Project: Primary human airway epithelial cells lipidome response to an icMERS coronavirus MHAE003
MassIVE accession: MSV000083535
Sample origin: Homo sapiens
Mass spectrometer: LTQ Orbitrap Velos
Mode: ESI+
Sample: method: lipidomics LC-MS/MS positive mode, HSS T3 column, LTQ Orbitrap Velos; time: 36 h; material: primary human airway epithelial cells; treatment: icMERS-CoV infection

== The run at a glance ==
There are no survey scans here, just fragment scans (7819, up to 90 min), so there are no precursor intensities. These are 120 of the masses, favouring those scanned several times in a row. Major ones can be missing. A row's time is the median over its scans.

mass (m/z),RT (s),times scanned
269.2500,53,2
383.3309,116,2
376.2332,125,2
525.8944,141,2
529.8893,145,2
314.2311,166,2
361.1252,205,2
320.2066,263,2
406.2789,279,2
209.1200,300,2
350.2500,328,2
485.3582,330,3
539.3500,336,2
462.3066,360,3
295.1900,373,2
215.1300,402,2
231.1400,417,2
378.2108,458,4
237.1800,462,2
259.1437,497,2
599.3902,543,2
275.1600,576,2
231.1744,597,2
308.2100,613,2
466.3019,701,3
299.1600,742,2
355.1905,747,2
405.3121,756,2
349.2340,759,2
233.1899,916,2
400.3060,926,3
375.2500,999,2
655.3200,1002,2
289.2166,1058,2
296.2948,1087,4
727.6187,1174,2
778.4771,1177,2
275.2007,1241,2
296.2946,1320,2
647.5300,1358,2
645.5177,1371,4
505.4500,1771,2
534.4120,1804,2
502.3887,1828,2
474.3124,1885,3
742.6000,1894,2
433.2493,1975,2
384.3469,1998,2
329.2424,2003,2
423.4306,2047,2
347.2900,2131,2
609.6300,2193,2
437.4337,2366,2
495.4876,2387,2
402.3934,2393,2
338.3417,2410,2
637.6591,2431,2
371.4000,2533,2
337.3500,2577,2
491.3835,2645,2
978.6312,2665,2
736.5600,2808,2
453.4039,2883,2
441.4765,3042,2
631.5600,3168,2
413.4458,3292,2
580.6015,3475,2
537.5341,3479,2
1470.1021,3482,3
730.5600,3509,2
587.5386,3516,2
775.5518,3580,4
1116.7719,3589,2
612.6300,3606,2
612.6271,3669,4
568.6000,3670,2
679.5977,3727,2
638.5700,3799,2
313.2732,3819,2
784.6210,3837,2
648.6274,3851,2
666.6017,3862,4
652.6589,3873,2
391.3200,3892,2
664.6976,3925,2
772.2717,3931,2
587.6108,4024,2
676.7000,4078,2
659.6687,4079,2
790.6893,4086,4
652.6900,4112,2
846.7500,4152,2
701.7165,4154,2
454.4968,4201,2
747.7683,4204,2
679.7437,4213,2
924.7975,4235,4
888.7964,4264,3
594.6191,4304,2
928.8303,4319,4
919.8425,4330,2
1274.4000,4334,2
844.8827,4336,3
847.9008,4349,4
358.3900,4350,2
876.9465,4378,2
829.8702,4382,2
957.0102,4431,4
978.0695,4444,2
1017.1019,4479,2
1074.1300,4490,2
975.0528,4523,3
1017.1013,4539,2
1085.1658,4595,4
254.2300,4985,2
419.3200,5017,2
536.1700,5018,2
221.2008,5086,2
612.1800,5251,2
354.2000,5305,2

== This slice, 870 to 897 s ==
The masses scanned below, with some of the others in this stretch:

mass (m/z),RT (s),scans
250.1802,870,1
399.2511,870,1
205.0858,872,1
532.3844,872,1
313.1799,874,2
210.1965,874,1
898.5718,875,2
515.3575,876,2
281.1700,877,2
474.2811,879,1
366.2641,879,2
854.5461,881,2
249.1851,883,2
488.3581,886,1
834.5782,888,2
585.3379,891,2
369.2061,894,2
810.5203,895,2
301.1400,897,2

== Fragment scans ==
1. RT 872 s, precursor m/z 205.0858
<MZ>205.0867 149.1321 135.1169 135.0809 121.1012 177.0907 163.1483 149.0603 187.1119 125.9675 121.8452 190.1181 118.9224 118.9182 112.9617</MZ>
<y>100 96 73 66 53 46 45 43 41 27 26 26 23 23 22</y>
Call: The ion is C12H13O3+. This scan alone may not settle the call.

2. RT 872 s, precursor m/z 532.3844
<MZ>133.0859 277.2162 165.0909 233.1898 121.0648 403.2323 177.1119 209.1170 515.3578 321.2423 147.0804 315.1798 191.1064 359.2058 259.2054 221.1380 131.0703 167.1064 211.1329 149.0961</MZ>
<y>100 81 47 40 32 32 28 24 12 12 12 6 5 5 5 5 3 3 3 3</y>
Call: Likely CC(C)(C)CC(C)(C)c1ccc(OCCOCCOCCOCCOCCOCCOCCO)cc1 (C28H50O8, [M+NH4]+). Likely class: Benzene and substituted derivatives.
Peak assignments:
- 121.0648 C8H9O+
- 147.0804 C10H11O+
- 165.0909 C10H13O2+
- 191.1064 C12H15O2+
- 209.1170 C12H17O3+
- 233.1898 C16H25O+ (*CCOc1ccc(C(C)(C)CC(C)(C)C)cc1)
- 259.2054 C18H27O+
- 277.2162 C18H29O2+ (*CCOCCOc1ccc(C(C)(C)CC(C)(C)C)cc1)
- 315.1798 C16H27O6+
- 359.2058 C18H31O7+ (loss of C10H23NO)
- 403.2323 C20H35O8+ (*c1ccc(OCCOCCOCCOCCOCCOCCOCCO)cc1)
- 515.3578 C28H51O8+ (loss of NH3)
Chance of each structure for C28H50O8 [M+NH4]+:
- CC(C)(C)CC(C)(C)c1ccc(OCCOCCOCCOCCOCCOCCOCCO)cc1 (74%)
- something else (26%)

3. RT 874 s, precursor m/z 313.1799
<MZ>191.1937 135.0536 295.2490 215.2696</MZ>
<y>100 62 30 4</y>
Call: The ion is C20H25O3+. This scan alone may not settle the call. Much of the strong signal is not assigned to this ion.

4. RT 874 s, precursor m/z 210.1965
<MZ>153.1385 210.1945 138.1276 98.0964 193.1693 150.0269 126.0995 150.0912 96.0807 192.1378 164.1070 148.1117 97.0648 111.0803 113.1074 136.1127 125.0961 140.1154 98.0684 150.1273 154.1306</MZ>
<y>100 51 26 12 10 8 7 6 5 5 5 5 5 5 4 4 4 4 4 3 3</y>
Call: Precursor loses NH3 to 193.1693. Ranked ion formulas (unconfirmed): C12H24N3+, score 0.90. The first would be C12H23N3 as [M+H]+. Under C12H24N3+: peaks explained: 193.1693 C12H21N2+, 153.1385 C9H17N2+, 138.1276 C9H16N+, 136.1127 C9H14N+, 113.1074 C6H13N2+, 98.0964 C6H12N+, 96.0807 C6H10N+.

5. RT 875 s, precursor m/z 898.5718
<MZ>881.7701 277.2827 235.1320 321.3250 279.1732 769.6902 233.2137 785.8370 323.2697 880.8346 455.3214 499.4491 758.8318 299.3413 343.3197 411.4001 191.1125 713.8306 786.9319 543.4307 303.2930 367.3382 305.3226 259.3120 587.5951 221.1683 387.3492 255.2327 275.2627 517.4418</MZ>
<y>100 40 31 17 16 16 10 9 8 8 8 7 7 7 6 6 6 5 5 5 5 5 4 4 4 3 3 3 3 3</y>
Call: The ion is C44H84NO17+. This scan alone may not settle the call. Much of the strong signal is not assigned to this ion.

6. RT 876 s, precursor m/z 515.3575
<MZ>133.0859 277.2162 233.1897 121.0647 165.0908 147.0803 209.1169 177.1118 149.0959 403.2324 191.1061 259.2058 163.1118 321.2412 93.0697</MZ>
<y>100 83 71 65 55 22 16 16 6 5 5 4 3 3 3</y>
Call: Elutes with scan 2, and the two masses fit one molecule, C28H50O8, as [M+NH4]+ there and [M+H]+ here. [M+H]+ of C28H50O8; best candidate, uncertain: CC(C)(C)CC(C)(C)c1ccc(OCCOCCOCCOCCOCCOCCOCCO)cc1. Likely class: Benzene and substituted derivatives.
Peak assignments:
- 121.0647 C8H9O+
- 147.0803 C10H11O+
- 149.0959 C10H13O+
- 165.0908 C10H13O2+
- 191.1061 C12H15O2+
- 209.1169 C12H17O3+
- 233.1897 C16H25O+
- 259.2058 C18H27O+
- 277.2162 C18H29O2+
- 403.2324 C20H35O8+ (loss of C8H16)
Chance of each structure for C28H50O8 [M+H]+:
- CC(C)(C)CC(C)(C)c1ccc(OCCOCCOCCOCCOCCOCCOCCO)cc1 (67%)
- CCCCCCCCc1ccc(OCCOCCOCCOCCOCCOCCOCCO)cc1 (3%)
- something else (30%)

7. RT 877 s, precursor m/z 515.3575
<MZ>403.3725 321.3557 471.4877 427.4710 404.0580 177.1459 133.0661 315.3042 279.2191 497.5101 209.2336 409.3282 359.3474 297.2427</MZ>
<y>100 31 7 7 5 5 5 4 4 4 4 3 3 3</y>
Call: Elutes with scan 2, and the two masses fit one molecule, C28H50O8, as [M+NH4]+ there and [M+H]+ here. That would make the ion C28H51O8+.

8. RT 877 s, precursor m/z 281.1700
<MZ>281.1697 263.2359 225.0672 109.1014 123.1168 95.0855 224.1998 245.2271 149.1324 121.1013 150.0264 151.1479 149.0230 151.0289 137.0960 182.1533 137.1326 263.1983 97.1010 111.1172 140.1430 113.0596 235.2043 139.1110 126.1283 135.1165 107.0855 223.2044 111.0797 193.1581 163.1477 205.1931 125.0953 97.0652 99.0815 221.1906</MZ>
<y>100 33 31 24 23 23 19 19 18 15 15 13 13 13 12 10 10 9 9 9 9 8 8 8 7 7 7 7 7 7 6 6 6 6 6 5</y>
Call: By mass alone: 151.1479 C11H19+, 149.1324 C11H17+, 137.1326 C10H17+, 126.1283 C8H16N+, 123.1168 C9H15+, 121.1013 C9H13+, 111.1172 C8H15+, 109.1014 C8H13+, 107.0855 C8H11+, 99.0815 C6H11O+, 97.1010 C7H13+, 95.0855 C7H11+.

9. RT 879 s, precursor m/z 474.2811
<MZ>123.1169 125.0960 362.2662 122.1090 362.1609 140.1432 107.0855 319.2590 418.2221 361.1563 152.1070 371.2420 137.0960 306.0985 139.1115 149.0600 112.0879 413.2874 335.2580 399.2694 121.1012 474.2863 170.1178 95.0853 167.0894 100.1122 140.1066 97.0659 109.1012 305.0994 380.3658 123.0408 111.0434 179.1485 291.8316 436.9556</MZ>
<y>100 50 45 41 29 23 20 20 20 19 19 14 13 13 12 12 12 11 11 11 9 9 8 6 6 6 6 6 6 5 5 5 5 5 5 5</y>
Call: By mass alone: 140.1432 C9H18N+, 123.1169 C9H15+, 121.1012 C9H13+, 109.1012 C8H13+, 107.0855 C8H11+, 100.1122 C6H14N+, 97.0659 C6H9O+, 95.0853 C7H11+.

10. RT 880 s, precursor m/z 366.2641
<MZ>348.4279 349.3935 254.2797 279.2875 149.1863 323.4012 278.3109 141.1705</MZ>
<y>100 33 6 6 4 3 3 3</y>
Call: Best ion formula, uncertain: C21H36NO4+. This scan alone may not settle the call. Much of the strong signal is not assigned to this ion.

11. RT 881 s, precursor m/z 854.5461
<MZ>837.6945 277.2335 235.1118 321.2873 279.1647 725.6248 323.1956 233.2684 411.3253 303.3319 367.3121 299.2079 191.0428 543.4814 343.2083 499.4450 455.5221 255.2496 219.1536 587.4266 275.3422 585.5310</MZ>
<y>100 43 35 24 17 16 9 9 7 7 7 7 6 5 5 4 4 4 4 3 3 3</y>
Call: The ion is C42H80NO16+. This scan alone may not settle the call. Much of the strong signal is not assigned to this ion.

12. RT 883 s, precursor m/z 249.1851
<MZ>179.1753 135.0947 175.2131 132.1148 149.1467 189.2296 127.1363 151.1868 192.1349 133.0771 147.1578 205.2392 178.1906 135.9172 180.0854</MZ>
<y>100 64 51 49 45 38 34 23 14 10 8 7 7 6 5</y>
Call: The ion is C16H25O2+. This scan alone may not settle the call. Much of the strong signal is not assigned to this ion.

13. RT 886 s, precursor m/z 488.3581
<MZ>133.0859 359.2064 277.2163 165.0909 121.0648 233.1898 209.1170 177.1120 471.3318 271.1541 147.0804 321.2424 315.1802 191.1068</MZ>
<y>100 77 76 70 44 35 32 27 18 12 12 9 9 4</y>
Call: Likely CC(C)(C)CC(C)(C)c1ccc(OCCOCCOCCOCCOCCOCCO)cc1 (C26H46O7, [M+NH4]+). Likely class: Benzene and substituted derivatives.
Peak assignments:
- 121.0648 C8H9O+
- 147.0804 C10H11O+
- 165.0909 C10H13O2+
- 191.1068 C12H15O2+
- 209.1170 C12H17O3+
- 233.1898 C16H25O+ (*CCOc1ccc(C(C)(C)CC(C)(C)C)cc1)
- 271.1541 C14H23O5+
- 315.1802 C16H27O6+ (loss of C10H23NO)
- 359.2064 C18H31O7+ (*c1ccc(OCCOCCOCCOCCOCCOCCO)cc1)
- 471.3318 C26H47O7+ (loss of NH3)
Chance of each structure for C26H46O7 [M+NH4]+:
- CC(C)(C)CC(C)(C)c1ccc(OCCOCCOCCOCCOCCOCCO)cc1 (73%)
- something else (27%)

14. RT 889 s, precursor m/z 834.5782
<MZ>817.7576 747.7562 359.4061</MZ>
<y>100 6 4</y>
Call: Best ion formula, uncertain: C40H84NO16+. This scan alone may not settle the call. Much of the strong signal is not assigned to this ion.

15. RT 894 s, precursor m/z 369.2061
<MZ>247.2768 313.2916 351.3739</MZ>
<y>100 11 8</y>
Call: Best ion formula, uncertain: C23H29O4+. This scan alone may not settle the call. Much of the strong signal is not assigned to this ion.

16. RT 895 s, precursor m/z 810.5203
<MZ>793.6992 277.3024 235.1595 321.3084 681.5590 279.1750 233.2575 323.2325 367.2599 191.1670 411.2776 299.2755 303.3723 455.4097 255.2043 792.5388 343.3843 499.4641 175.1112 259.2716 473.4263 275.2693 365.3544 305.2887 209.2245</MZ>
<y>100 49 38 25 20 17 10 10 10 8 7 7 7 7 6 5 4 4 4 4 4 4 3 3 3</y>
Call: The ion is C40H76NO15+. This scan alone may not settle the call. Much of the strong signal is not assigned to this ion.

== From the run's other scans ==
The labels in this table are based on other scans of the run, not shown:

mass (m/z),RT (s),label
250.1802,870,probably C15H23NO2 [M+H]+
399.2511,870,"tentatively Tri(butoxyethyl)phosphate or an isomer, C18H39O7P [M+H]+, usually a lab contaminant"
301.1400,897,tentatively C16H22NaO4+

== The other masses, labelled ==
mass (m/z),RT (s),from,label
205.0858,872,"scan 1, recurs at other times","probably C12H13O3+ (perhaps background, or a peak's tail)"
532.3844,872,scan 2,"likely CC(C)(C)CC(C)(C)c1ccc(OCCOCCOCCOCCOCCOCCOCCO)cc1, C28H50O8 [M+NH4]+, usually a lab contaminant"
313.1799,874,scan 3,probably C20H25O3+ (the spectrum may be mixed)
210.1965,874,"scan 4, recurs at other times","unassigned (perhaps background, or a peak's tail)"
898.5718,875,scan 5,probably C44H84NO17+ (the spectrum may be mixed)
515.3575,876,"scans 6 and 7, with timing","probably [M+H]+ of the molecule that gives 532.3844 (C28H50O8), usually a lab contaminant"
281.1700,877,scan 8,unassigned
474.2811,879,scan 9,unassigned
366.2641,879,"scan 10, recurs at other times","tentatively C21H36NO4+ (the spectrum may be mixed) (perhaps background, or a peak's tail)"
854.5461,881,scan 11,probably C42H80NO16+ (the spectrum may be mixed)
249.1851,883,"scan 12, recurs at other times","probably C16H25O2+ (the spectrum may be mixed) (perhaps background, or a peak's tail)"
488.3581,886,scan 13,"likely CC(C)(C)CC(C)(C)c1ccc(OCCOCCOCCOCCOCCOCCO)cc1, C26H46O7 [M+NH4]+, usually a lab contaminant"
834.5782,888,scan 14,tentatively C40H84NO16+ (the spectrum may be mixed)
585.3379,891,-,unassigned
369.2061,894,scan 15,tentatively C23H29O4+ (the spectrum may be mixed)
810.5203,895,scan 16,probably C40H76NO15+ (the spectrum may be mixed)

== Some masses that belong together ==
- At 872 s, 2 masses probably come from one molecule, likely CC(C)(C)CC(C)(C)c1ccc(OCCOCCOCCOCCOCCOCCOCCO)cc1 (C28H50O8), usually a lab contaminant: 532.3844 [M+NH4]+ and 515.3575 [M+H]+.